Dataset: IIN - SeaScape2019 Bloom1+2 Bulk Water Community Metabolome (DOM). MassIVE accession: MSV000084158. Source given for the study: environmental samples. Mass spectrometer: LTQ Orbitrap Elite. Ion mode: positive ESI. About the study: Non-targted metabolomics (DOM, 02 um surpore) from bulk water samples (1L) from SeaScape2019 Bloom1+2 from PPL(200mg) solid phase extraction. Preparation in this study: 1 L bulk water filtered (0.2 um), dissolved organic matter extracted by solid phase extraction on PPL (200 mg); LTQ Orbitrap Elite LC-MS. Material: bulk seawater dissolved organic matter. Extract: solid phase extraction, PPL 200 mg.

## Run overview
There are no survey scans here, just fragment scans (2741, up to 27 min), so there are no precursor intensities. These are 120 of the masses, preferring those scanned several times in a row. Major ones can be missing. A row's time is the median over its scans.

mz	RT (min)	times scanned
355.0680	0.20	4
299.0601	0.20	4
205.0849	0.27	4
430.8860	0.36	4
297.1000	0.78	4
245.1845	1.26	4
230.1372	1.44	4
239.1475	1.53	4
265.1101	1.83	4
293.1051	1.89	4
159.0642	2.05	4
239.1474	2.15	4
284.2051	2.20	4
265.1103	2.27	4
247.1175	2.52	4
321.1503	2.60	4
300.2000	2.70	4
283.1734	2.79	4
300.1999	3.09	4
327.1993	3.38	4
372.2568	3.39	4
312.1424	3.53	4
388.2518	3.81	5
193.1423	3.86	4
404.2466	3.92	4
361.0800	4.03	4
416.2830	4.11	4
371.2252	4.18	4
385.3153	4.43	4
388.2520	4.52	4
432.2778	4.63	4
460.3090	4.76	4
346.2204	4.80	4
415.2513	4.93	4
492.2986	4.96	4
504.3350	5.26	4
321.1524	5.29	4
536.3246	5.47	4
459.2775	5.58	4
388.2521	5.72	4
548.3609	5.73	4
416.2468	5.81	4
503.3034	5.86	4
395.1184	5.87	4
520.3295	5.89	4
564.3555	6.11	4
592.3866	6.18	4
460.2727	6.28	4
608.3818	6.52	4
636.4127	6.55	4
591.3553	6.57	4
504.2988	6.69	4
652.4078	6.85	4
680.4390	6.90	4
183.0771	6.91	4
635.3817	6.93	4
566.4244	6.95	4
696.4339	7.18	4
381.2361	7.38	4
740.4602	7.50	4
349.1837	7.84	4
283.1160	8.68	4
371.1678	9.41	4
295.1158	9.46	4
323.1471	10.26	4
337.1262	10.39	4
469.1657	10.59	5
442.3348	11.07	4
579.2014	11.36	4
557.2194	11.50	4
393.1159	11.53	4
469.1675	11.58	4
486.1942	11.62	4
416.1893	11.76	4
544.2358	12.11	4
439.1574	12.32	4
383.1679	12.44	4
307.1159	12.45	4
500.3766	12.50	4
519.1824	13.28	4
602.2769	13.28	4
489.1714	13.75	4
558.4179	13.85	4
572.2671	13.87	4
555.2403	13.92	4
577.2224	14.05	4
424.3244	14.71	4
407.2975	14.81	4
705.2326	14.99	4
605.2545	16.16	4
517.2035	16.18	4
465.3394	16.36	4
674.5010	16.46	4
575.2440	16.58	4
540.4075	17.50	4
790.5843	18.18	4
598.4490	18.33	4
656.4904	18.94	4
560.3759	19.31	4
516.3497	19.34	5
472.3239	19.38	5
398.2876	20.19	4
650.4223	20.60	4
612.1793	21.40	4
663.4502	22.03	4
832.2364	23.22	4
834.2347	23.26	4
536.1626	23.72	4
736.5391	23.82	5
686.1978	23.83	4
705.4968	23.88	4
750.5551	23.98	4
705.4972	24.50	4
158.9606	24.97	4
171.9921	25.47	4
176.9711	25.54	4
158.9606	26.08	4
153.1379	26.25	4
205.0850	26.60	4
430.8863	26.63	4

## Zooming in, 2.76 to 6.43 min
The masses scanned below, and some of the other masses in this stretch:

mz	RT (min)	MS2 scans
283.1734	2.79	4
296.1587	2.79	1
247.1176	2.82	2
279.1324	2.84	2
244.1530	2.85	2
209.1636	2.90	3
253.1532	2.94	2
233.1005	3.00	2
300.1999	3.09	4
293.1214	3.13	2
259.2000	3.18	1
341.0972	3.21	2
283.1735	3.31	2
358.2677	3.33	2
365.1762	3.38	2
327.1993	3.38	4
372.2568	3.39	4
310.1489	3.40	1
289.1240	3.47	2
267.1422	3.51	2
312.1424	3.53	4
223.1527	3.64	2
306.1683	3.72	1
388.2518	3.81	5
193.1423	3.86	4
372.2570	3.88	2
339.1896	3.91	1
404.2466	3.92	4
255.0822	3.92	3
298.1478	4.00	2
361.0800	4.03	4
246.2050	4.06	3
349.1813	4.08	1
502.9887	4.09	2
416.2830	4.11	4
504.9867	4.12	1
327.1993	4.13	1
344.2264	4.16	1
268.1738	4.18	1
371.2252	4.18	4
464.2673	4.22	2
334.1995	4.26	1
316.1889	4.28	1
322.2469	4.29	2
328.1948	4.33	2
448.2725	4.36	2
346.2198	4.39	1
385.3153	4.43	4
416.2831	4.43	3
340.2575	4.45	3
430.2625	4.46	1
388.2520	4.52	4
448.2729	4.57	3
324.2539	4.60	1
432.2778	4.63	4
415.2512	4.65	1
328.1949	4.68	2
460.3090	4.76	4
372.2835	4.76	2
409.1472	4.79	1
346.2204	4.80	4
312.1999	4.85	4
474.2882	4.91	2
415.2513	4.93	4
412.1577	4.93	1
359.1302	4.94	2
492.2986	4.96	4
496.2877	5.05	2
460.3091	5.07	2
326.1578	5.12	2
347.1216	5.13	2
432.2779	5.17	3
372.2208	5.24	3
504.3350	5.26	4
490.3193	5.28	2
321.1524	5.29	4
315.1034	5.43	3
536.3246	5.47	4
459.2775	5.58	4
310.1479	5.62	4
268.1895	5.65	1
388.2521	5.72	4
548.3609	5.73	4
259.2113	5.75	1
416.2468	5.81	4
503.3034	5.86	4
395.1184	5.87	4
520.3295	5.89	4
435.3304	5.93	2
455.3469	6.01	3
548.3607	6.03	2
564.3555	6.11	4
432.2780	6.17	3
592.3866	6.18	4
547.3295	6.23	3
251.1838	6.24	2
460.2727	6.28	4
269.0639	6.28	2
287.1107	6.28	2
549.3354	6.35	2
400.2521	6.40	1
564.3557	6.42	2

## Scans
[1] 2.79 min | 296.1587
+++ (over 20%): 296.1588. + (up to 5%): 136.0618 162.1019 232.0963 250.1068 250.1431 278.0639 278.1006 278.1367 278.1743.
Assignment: Ion formula probably C14H22N3O4+. Another ion of the same compound would help confirm this.

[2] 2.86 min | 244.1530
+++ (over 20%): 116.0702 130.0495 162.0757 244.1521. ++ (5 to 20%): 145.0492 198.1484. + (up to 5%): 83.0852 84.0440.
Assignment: The ion is C12H22NO4+. Likely class: Carboxylic acids and derivatives.
Peak formulas, by exact mass: 244.1521: C12H22NO4+ (precursor) | 198.1484: C11H20NO2+ loss of CH2O2 | 162.0757: C6H12NO4+ loss of C6H10 | 145.0492: C6H9O4+ loss of C6H13N | 130.0495: C5H8NO3+ loss of C7H14O | 116.0702: C5H10NO2+ loss of C7H12O2 | 84.0440: C4H6NO+ loss of C8H16O3 | 83.0852: C6H11+ loss of C6H11NO4

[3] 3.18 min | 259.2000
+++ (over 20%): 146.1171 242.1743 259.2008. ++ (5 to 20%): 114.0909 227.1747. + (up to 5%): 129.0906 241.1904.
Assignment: C13H27N2O3+; most likely C13H26N2O3 as [M+H]+. No structure assigned. Likely class: Fatty Acyls.
Candidates for C13H26N2O3 [M+H]+, with the chance of each: methyl 6-(6-aminohexanoylamino)hexanoate, COC(=O)CCCCCNC(=O)CCCCCN (in silico) 0.21 | something else 0.79
Peak formulas, by exact mass: 259.2008: C13H27N2O3+ (precursor) | 242.1743: C13H24NO3+ loss of NH3 | 227.1747: C12H23N2O2+ loss of CH4O | 146.1171: C7H16NO2+ loss of C6H11NO | 129.0906: C7H13O2+ loss of C6H14N2O | 114.0909: C6H12NO+ loss of C7H15NO2

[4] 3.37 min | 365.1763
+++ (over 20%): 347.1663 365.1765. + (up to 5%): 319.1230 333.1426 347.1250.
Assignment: Ion C21H22FN4O+; neutral C21H21FN4O, RDBE 13; structure open.
Peak formulas, by exact mass: 365.1765: C21H22FN4O+ (precursor) | 347.1663: C21H20FN4+ loss of H2O

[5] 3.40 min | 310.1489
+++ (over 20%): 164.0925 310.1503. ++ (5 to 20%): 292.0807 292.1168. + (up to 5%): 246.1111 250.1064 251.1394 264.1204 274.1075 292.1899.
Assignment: The ion is C13H20N5O4+.
Peak formulas, by exact mass: 310.1503: C13H20N5O4+ (precursor) | 164.0925: C7H10N5+ loss of C6H10O4

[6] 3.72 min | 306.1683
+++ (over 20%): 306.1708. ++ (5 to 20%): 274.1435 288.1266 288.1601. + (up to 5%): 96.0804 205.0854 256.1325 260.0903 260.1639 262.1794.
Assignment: Losses from the precursor: CH4O to 274.1435, CO2 to 262.1794, CH2O2 to 260.1639. Low-mass fragments fit 96.0804 C6H10N+.

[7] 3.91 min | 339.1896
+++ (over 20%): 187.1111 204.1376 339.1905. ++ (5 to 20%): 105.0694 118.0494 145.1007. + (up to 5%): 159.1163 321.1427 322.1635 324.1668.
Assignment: Ion C17H27N2O5+; neutral C17H26N2O5, RDBE 6; structure open.
Peak formulas, by exact mass: 339.1905: C17H27N2O5+ (precursor) | 322.1635: C17H24NO5+ loss of NH3 | 204.1376: C13H18NO+ loss of C4H9NO4 | 187.1111: C13H15O+ loss of C4H12N2O4 | 159.1163: C12H15+ loss of C5H12N2O5 | 145.1007: C11H13+ loss of C6H14N2O5 | 118.0494: C4H8NO3+ | 105.0694: C8H9+

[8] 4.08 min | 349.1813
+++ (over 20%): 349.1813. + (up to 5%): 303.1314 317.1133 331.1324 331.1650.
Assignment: The ion is C14H30NaO8+. Another ion of the same compound would help confirm this.

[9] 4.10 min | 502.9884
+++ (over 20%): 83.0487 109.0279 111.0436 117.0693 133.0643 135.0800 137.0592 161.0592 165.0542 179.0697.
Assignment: Low-mass fragments fit 137.0592 C8H9O2+, 135.0800 C9H11O+, 117.0693 C9H9+, 111.0436 C6H7O2+, 109.0279 C6H5O2+, 83.0487 C5H7O+.

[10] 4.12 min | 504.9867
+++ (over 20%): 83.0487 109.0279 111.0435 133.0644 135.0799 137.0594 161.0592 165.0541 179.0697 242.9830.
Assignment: Low-mass fragments fit 137.0594 C8H9O2+, 135.0799 C9H11O+, 111.0435 C6H7O2+, 109.0279 C6H5O2+, 83.0487 C5H7O+.

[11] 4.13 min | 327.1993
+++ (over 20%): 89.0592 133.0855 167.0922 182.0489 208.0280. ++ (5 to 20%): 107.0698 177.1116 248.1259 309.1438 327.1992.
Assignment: [M+H]+ of C14H30O8; best candidate, uncertain: heptaethylene glycol, OCCOCCOCCOCCOCCOCCOCCO. A better scan would help confirm this.
Candidates for C14H30O8 [M+H]+, with the chance of each: heptaethylene glycol, OCCOCCOCCOCCOCCOCCOCCO 0.57 | something else 0.43
Peak formulas, by exact mass: 327.1992: C14H31O8+ (precursor) | 177.1116: C8H17O4+ loss of C6H14O4 | 133.0855: C6H13O3+ loss of C8H18O5 | 107.0698: C4H11O3+ | 89.0592: C4H9O2+

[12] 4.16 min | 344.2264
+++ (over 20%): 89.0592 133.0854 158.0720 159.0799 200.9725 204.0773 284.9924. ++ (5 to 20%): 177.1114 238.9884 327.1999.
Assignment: Losses from the precursor: NH3 to 327.1999. Low-mass fragments fit 133.0854 C6H13O3+, 89.0592 C4H9O2+.

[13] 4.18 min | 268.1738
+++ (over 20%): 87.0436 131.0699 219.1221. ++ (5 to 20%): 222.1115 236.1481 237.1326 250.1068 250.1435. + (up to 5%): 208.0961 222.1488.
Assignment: C11H26NO6+; most likely C11H22O6 as [M+NH4]+. No structure assigned.
Candidates for C11H22O6 [M+NH4]+, with the chance of each: methyl 3-[2-[2-(2-methoxyethoxy)ethoxy]ethoxy]propanoate, COCCOCCOCCOCCC(=O)OC 0.12 | something else 0.88
Peak formulas, by exact mass: 237.1326: C10H21O6+ loss of CH5N | 236.1481: C10H22NO5+ loss of CH4O | 219.1221: C10H19O5+ | 131.0699: C6H11O3+ | 87.0436: C4H7O2+

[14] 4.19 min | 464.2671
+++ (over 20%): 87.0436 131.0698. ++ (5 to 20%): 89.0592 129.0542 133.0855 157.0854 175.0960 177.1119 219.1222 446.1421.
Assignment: Low-mass fragments fit 157.0854 C8H13O3+, 133.0855 C6H13O3+, 131.0698 C6H11O3+, 129.0542 C6H9O3+, 89.0592 C4H9O2+, 87.0436 C4H7O2+.

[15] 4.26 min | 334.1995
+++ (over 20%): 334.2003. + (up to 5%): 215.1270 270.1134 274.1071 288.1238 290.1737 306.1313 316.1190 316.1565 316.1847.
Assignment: Ion formula probably C19H28NO4+.

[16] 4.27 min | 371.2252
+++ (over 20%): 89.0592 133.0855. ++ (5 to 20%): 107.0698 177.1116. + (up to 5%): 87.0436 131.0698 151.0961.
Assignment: The ion is C16H35O9+. Likely class: Organooxygen compounds.
Peak formulas, by exact mass: 177.1116: C8H17O4+ loss of C8H18O5 | 133.0855: C6H13O3+ | 107.0698: C4H11O3+ | 89.0592: C4H9O2+

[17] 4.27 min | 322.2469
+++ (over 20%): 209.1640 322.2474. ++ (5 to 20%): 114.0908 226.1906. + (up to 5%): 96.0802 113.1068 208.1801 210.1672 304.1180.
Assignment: Ion formula probably C18H32N3O2+.
Peak formulas, by exact mass: 322.2474: C18H32N3O2+ (precursor) | 226.1906: C12H24N3O+ loss of C6H8O | 209.1640: C12H21N2O+ loss of C6H11NO | 114.0908: C6H12NO+ | 113.1068: C6H13N2+

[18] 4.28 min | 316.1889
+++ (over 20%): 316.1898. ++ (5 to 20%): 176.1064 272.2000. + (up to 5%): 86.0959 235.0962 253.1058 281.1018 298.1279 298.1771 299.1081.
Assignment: Ion formula probably C19H26NO3+.
Peak formulas, by exact mass: 316.1898: C19H26NO3+ (precursor) | 272.2000: C18H26NO+ loss of CO2 | 176.1064: C11H14NO+ loss of C8H12O2

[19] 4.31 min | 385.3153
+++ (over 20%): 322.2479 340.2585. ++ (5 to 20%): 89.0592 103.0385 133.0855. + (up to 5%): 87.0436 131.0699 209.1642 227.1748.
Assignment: Losses from the precursor: C2H7N to 340.2585. Formula candidates: C20H41N4O3+, score 0.78. If right, neutral C20H40N4O3, [M+H]+. Assuming C20H41N4O3+: fragments: 340.2585 C18H34N3O3+, 322.2479 C18H32N3O2+, 227.1748 C12H23N2O2+, 103.0385 C4H7O3+, 87.0436 C4H7O2+.

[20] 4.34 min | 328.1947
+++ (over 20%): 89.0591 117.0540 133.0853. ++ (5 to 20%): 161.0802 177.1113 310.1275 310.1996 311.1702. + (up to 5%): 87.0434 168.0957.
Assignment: Likely COC(=O)COCCOCCOCCOCCOCCO (C13H26O8, [M+NH4]+). Likely class: Carboxylic acids and derivatives.
Candidates for C13H26O8 [M+NH4]+, with the chance of each: COC(=O)COCCOCCOCCOCCOCCO 0.71 | something else 0.29
Peak formulas, by exact mass: 177.1113: C8H17O4+ from *CCOCCOCCOCCO | 161.0802: C7H13O4+ | 133.0853: C6H13O3+ from *CCOCCOCCO | 117.0540: C5H9O3+ | 89.0591: C4H9O2+ from *CCOCCO | 87.0434: C4H7O2+

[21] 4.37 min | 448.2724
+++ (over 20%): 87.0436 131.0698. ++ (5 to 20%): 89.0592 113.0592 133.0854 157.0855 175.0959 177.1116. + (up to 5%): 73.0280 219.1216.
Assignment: Ion formula probably C18H42NO11+.
Peak formulas, by exact mass: 177.1116: C8H17O4+ | 175.0959: C8H15O4+ | 157.0855: C8H13O3+ | 133.0854: C6H13O3+ | 131.0698: C6H11O3+ | 113.0592: C6H9O2+ | 89.0592: C4H9O2+ | 87.0436: C4H7O2+

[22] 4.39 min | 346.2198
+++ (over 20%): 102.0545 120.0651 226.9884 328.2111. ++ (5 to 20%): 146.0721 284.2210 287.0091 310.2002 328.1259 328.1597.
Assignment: C17H32NO6+; most likely C17H31NO6 as [M+H]+. No structure assigned.
Peak formulas, by exact mass: 328.2111: C17H30NO5+ loss of H2O | 310.2002: C17H28NO4+ loss of 2 H2O | 284.2210: C16H30NO3+ loss of CH2O3 | 146.0721: C10H10O+• | 120.0651: C4H10NO3+ | 102.0545: C4H8NO2+

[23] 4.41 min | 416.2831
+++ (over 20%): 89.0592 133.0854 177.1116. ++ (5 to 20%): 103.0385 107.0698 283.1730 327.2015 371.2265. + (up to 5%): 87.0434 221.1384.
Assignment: C18H42NO9+; most likely C18H38O9 as [M+NH4]+. No structure assigned. Likely class: Organooxygen compounds.
Candidates for C18H38O9 [M+NH4]+, with the chance of each: 3,6,9,12,15,18,21,24-octaoxahexacosan-1-ol, CCOCCOCCOCCOCCOCCOCCOCCOCCO 0.41 | something else 0.59
Peak formulas, by exact mass: 371.2265: C16H35O9+ loss of C2H7N | 221.1384: C10H21O5+ | 177.1116: C8H17O4+ | 133.0854: C6H13O3+ | 107.0698: C4H11O3+ | 103.0385: C4H7O3+ | 89.0592: C4H9O2+

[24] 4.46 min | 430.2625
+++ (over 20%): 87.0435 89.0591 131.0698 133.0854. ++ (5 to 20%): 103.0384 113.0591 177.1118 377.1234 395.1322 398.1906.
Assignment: C18H40NO10+; most likely C18H36O10 as [M+NH4]+. No structure assigned.
Peak formulas, by exact mass: 177.1118: C8H17O4+ | 133.0854: C6H13O3+ | 131.0698: C6H11O3+ | 113.0591: C6H9O2+ | 103.0384: C4H7O3+ | 89.0591: C4H9O2+ | 87.0435: C4H7O2+

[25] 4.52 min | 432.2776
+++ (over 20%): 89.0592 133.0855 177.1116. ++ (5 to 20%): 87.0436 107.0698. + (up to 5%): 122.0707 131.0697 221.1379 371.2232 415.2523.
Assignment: Likely Nonaethylene glycol, OCCOCCOCCOCCOCCOCCOCCOCCOCCO (C18H38O10, [M+NH4]+). Likely class: Organooxygen compounds.
Candidates for C18H38O10 [M+NH4]+, with the chance of each: Nonaethylene glycol, OCCOCCOCCOCCOCCOCCOCCOCCOCCO 0.87 | something else 0.13
Peak formulas, by exact mass: 177.1116: C8H17O4+ from *CCOCCOCCOCCO | 133.0855: C6H13O3+ from *CCOCCOCCO | 107.0698: C4H11O3+ from *OCCOCCO | 89.0592: C4H9O2+ from *CCOCCO | 87.0436: C4H7O2+

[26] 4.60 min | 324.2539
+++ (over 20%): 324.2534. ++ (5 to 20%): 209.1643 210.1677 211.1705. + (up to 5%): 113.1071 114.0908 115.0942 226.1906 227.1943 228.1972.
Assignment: Low-mass fragments fit 114.0908 C6H12NO+, 113.1071 C6H13N2+.

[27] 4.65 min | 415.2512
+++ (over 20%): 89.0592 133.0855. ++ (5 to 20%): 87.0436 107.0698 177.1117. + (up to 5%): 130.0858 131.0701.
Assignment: Elutes with scan 25, and together they fit one molecule, C18H38O10, as [M+NH4]+ there and [M+H]+ here. [M+H]+ of C18H38O10: Nonaethylene glycol, OCCOCCOCCOCCOCCOCCOCCOCCOCCO. Likely class: Organooxygen compounds.
Candidates for C18H38O10 [M+H]+, with the chance of each: Nonaethylene glycol, OCCOCCOCCOCCOCCOCCOCCOCCOCCO 0.92 | something else 0.08
Peak formulas, by exact mass: 177.1117: C8H17O4+ from *CCOCCOCCOCCO | 133.0855: C6H13O3+ from *CCOCCOCCO | 107.0698: C4H11O3+ from *OCCOCCO | 89.0592: C4H9O2+ from *CCOCCO | 87.0436: C4H7O2+

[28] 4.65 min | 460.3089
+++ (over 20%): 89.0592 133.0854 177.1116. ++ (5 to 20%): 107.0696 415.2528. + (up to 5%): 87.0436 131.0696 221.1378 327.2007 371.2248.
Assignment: [M+NH4]+ of C20H42O10; best candidate, uncertain: PEG-10EO, CCOCCOCCOCCOCCOCCOCCOCCOCCOCCO. Likely class: Organooxygen compounds.
Candidates for C20H42O10 [M+NH4]+, with the chance of each: PEG-10EO, CCOCCOCCOCCOCCOCCOCCOCCOCCOCCO 0.53 | something else 0.47
Peak formulas, by exact mass: 415.2528: C18H39O10+ loss of C2H7N | 177.1116: C8H17O4+ | 133.0854: C6H13O3+ | 131.0696: C6H11O3+ | 107.0696: C4H11O3+ | 89.0592: C4H9O2+ | 87.0436: C4H7O2+

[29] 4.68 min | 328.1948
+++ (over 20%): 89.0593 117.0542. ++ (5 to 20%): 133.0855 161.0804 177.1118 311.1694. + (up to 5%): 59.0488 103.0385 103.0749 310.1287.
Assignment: Likely COC(=O)COCCOCCOCCOCCOCCO (C13H26O8, [M+NH4]+). Likely class: Carboxylic acids and derivatives.
Candidates for C13H26O8 [M+NH4]+, with the chance of each: COC(=O)COCCOCCOCCOCCOCCO 0.73 | something else 0.27
Peak formulas, by exact mass: 311.1694: C13H27O8+ loss of NH3 | 177.1118: C8H17O4+ from *CCOCCOCCOCCO | 161.0804: C7H13O4+ | 133.0855: C6H13O3+ from *CCOCCOCCO | 117.0542: C5H9O3+ | 103.0749: C5H11O2+ | 89.0593: C4H9O2+ from *CCOCCO

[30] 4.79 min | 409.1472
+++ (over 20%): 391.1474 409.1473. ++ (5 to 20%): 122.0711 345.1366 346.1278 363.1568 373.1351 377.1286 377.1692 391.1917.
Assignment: Low-mass fragments fit 122.0711 C6H8N3+.

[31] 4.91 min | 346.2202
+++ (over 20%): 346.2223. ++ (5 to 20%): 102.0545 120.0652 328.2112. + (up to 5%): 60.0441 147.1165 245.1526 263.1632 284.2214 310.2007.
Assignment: C17H32NO6+; most likely C17H31NO6 as [M+H]+. No structure assigned.
Peak formulas, by exact mass: 346.2223: C17H32NO6+ (precursor) | 328.2112: C17H30NO5+ loss of H2O | 310.2007: C17H28NO4+ loss of 2 H2O | 284.2214: C16H30NO3+ loss of CH2O3 | 263.1632: C16H23O3+ | 245.1526: C16H21O2+ | 147.1165: C11H15+ | 120.0652: C4H10NO3+ | 102.0545: C4H8NO2+ | 60.0441: C2H6NO+

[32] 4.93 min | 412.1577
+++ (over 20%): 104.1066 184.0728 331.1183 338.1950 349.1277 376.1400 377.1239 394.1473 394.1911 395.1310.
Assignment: Losses from the precursor: NH3 to 395.1310, H2O to 394.1473. Low-mass fragments fit 104.1066 C5H14NO+.

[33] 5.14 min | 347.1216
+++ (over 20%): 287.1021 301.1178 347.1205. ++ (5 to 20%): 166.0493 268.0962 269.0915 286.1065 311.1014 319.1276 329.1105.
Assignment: C17H19N2O6+; most likely C17H18N2O6 as [M+H]+. No structure assigned.
Peak formulas, by exact mass: 347.1205: C17H19N2O6+ (precursor) | 319.1276: C16H19N2O5+ loss of CO | 311.1014: C17H15N2O4+ loss of 2 H2O | 301.1178: C16H17N2O4+ loss of CH2O2 | 287.1021: C15H15N2O4+ loss of C2H4O2 | 286.1065: C16H16NO4+ loss of CH3NO2 | 269.0915: C15H13N2O3+ loss of C2H6O3 | 268.0962: C16H14NO3+ loss of CH5NO3 | 166.0493: C8H8NO3+ loss of C9H11NO3

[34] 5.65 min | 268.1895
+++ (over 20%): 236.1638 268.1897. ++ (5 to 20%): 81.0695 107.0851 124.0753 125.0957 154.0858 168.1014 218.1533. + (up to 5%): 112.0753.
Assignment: The ion is C15H26NO3+.
Peak formulas, by exact mass: 268.1897: C15H26NO3+ (precursor) | 236.1638: C14H22NO2+ loss of CH4O | 218.1533: C14H20NO+ | 168.1014: C9H14NO2+ loss of C6H12O | 154.0858: C8H12NO2+ loss of C7H14O | 125.0957: C8H13O+ loss of C7H13NO2 | 124.0753: C7H10NO+ loss of C8H16O2 | 112.0753: C6H10NO+ loss of C9H16O2 | 107.0851: C8H11+ loss of C7H15NO3 | 81.0695: C6H9+ loss of C9H17NO3

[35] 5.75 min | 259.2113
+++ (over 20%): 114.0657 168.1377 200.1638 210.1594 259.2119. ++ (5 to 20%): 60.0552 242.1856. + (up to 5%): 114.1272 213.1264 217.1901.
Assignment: C12H27N4O2+; most likely C12H26N4O2 as [M+H]+. No structure assigned. Likely class: Carboxylic acids and derivatives.
Peak formulas, by exact mass: 259.2119: C12H27N4O2+ (precursor) | 242.1856: C12H24N3O2+ loss of NH3 | 210.1594: C11H20N3O+ | 200.1638: C11H22NO2+ loss of CH5N3 | 168.1377: C10H18NO+ loss of C2H9N3O | 114.1272: C7H16N+ loss of C5H11N3O2 | 114.0657: C4H8N3O+ loss of C8H19NO

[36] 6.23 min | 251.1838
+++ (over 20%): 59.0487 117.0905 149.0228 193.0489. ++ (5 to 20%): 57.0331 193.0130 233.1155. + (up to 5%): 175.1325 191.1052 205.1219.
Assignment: C12H27O5+; most likely C12H26O5 as [M+H]+. No structure assigned. Likely class: Organooxygen compounds.
Candidates for C12H26O5 [M+H]+, with the chance of each: Tetrapropylene glycol, CC(O)COC(C)COC(C)COC(C)CO 0.48 | CC(O)COCC(C)OC(C)COCC(C)O 0.07 | CC(O)COC(C)COCC(C)OCC(C)O 0.04 | 1-[2-[2-(2-hydroxypropoxy)propoxy]propoxy]propan-2-ol, CC(O)COCC(C)OCC(C)OCC(C)O 0.04 | something else 0.37
Peak formulas, by exact mass: 175.1325: C9H19O3+ loss of C3H8O2 | 117.0905: C6H13O2+ loss of C6H14O3 | 59.0487: C3H7O+ loss of C9H20O4 | 57.0331: C3H5O+

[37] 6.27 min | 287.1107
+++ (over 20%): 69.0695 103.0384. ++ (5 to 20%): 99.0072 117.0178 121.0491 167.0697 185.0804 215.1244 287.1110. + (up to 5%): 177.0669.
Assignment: C13H19O7+ fits the precursor's mass; [M+H]+ of C13H18O7. Structure not assigned.
Peak formulas, by exact mass: 287.1110: C13H19O7+ (precursor) | 185.0804: C9H13O4+ loss of C4H6O3 | 167.0697: C9H11O3+ loss of C4H8O4 | 121.0491: C4H9O4+ loss of C9H10O3 | 117.0178: C4H5O4+ loss of C9H14O3 | 103.0384: C4H7O3+ loss of C9H12O4 | 99.0072: C4H3O3+ loss of C9H16O4 | 69.0695: C5H9+

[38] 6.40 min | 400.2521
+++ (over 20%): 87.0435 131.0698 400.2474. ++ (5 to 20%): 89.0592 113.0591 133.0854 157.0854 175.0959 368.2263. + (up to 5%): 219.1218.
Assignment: C17H38NO9+; most likely C17H34O9 as [M+NH4]+. No structure assigned.
Peak formulas, by exact mass: 368.2263: C16H34NO8+ loss of CH4O | 219.1218: C10H19O5+ | 175.0959: C8H15O4+ | 157.0854: C8H13O3+ | 133.0854: C6H13O3+ | 131.0698: C6H11O3+ | 113.0591: C6H9O2+ | 89.0592: C4H9O2+ | 87.0435: C4H7O2+

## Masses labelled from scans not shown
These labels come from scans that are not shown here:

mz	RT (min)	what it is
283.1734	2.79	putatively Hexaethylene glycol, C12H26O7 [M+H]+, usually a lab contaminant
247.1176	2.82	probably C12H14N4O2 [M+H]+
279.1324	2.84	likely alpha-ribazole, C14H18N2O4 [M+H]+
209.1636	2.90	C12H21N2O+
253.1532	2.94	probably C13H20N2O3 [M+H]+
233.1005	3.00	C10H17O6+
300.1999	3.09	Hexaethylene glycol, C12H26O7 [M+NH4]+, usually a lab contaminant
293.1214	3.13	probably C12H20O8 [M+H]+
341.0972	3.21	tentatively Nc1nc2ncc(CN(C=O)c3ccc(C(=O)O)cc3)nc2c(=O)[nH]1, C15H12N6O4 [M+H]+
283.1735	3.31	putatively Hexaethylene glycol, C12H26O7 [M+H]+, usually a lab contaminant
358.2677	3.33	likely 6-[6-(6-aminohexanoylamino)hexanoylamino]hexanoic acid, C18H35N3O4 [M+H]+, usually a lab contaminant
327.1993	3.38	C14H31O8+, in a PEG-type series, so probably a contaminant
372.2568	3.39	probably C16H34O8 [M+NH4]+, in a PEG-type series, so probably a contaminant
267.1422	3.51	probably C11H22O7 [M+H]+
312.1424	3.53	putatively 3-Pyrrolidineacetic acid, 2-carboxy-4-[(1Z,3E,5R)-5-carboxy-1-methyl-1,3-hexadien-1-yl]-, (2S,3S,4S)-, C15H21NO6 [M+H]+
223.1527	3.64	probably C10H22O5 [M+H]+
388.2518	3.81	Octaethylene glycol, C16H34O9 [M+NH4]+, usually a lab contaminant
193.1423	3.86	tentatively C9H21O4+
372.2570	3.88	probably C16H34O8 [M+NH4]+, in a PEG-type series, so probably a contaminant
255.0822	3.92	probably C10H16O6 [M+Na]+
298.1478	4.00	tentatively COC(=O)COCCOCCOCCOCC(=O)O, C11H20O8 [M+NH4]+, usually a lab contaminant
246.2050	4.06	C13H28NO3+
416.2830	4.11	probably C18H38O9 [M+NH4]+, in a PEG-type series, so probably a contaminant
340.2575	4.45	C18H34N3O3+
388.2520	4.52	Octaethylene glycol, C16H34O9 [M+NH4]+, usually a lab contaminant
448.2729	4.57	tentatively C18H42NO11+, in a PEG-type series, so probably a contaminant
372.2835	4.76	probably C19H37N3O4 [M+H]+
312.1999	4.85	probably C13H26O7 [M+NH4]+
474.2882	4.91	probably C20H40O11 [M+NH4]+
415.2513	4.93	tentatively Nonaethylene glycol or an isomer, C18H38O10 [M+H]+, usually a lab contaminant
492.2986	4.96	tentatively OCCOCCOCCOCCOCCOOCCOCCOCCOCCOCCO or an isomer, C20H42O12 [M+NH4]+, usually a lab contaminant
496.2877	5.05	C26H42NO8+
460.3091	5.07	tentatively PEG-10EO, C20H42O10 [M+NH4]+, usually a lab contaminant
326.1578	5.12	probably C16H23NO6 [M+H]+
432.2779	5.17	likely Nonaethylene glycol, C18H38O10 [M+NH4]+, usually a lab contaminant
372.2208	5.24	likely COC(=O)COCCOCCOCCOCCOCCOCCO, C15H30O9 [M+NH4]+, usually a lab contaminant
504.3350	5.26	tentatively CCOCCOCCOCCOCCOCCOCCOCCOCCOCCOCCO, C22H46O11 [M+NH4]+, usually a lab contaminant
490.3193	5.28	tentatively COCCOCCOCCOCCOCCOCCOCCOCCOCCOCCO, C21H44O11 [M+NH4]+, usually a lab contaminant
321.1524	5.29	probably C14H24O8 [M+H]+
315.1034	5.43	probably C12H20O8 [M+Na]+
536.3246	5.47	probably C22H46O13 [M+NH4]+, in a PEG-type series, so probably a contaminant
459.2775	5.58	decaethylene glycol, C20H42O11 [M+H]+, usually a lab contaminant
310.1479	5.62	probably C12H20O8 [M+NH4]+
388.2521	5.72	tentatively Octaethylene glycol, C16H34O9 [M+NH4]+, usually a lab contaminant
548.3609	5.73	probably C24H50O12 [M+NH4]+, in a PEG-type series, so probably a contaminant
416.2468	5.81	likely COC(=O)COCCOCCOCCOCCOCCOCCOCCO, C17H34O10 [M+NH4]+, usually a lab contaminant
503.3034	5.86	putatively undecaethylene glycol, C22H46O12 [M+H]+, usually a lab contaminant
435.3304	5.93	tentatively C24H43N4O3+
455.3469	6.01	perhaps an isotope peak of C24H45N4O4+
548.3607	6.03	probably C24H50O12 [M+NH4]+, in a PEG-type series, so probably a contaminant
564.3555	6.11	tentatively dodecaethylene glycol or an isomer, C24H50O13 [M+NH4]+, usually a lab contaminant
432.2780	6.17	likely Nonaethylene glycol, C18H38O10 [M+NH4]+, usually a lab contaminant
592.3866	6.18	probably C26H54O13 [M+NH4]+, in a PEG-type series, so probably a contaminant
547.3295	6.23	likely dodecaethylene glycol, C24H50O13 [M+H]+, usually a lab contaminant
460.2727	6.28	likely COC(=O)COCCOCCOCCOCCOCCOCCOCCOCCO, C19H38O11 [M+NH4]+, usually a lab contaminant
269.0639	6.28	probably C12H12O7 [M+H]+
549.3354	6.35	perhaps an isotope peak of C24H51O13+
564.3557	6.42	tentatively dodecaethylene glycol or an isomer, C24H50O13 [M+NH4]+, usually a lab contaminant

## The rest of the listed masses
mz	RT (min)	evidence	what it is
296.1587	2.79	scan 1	tentatively C14H22N3O4+
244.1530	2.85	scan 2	C12H22NO4+
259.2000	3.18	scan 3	probably C13H26N2O3 [M+H]+
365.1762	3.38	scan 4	C21H22FN4O+
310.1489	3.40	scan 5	C13H20N5O4+
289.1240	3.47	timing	probably [M+Na]+ of the molecule that gives 267.1422 (C11H22O7)
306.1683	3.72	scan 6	unknown
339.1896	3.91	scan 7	C17H27N2O5+
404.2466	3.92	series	probably an ethoxylated polymer, in a series 44.026 Da apart in neutral mass
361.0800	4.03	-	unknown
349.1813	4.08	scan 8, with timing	probably [M+Na]+ of the molecule that gives 327.1993 (tentatively heptaethylene glycol), usually a lab contaminant
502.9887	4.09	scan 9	unknown
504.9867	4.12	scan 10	unknown
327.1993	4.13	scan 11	tentatively heptaethylene glycol, C14H30O8 [M+H]+, usually a lab contaminant
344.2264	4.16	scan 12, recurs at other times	unknown (perhaps background, or a peak's tail)
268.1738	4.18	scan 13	probably C11H22O6 [M+NH4]+
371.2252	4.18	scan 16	C16H35O9+, in a PEG-type series, so probably a contaminant
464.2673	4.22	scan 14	unknown
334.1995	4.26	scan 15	tentatively C19H28NO4+
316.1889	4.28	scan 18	tentatively C19H26NO3+
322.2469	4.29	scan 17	tentatively C18H32N3O2+
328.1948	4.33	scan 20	likely COC(=O)COCCOCCOCCOCCOCCO, C13H26O8 [M+NH4]+, usually a lab contaminant
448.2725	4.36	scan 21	tentatively C18H42NO11+, in a PEG-type series, so probably a contaminant
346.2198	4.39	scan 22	probably C17H31NO6 [M+H]+
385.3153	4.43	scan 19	unknown
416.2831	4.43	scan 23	probably C18H38O9 [M+NH4]+, in a PEG-type series, so probably a contaminant
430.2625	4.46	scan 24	probably C18H36O10 [M+NH4]+
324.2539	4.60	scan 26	unknown
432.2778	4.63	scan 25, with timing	probably [M+NH4]+ of the molecule that gives 415.2512 (Nonaethylene glycol), usually a lab contaminant
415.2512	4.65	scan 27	Nonaethylene glycol, C18H38O10 [M+H]+, usually a lab contaminant
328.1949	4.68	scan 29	likely COC(=O)COCCOCCOCCOCCOCCO, C13H26O8 [M+NH4]+, usually a lab contaminant
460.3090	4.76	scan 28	tentatively PEG-10EO, C20H42O10 [M+NH4]+, usually a lab contaminant
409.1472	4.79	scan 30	unknown
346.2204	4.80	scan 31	probably C17H31NO6 [M+H]+
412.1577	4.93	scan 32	unknown
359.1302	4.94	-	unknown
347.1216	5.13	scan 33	probably C17H18N2O6 [M+H]+
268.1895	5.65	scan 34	C15H26NO3+
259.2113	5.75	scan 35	probably C12H26N4O2 [M+H]+
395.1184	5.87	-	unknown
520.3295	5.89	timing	probably [M+NH4]+ of the molecule that gives 503.3034 (putatively undecaethylene glycol), usually a lab contaminant
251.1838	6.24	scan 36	probably C12H26O5 [M+H]+
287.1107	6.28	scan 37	probably C13H18O7 [M+H]+
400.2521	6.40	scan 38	probably C17H34O9 [M+NH4]+

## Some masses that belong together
- At 3.51 min, 2 masses probably come from one molecule, C11H22O7: 267.1422 [M+H]+ and 289.1240 [M+Na]+.
- At 4.13 min, 2 masses probably come from one molecule, tentatively heptaethylene glycol (C14H30O8), usually a lab contaminant: 327.1993 [M+H]+ and 349.1813 [M+Na]+.
- At 4.65 min, 2 masses probably come from one molecule, Nonaethylene glycol (C18H38O10), usually a lab contaminant: 415.2512 [M+H]+ and 432.2778 [M+NH4]+.
- At 5.86 min, 2 masses probably come from one molecule, putatively undecaethylene glycol (C22H46O12), usually a lab contaminant: 503.3034 [M+H]+ and 520.3295 [M+NH4]+.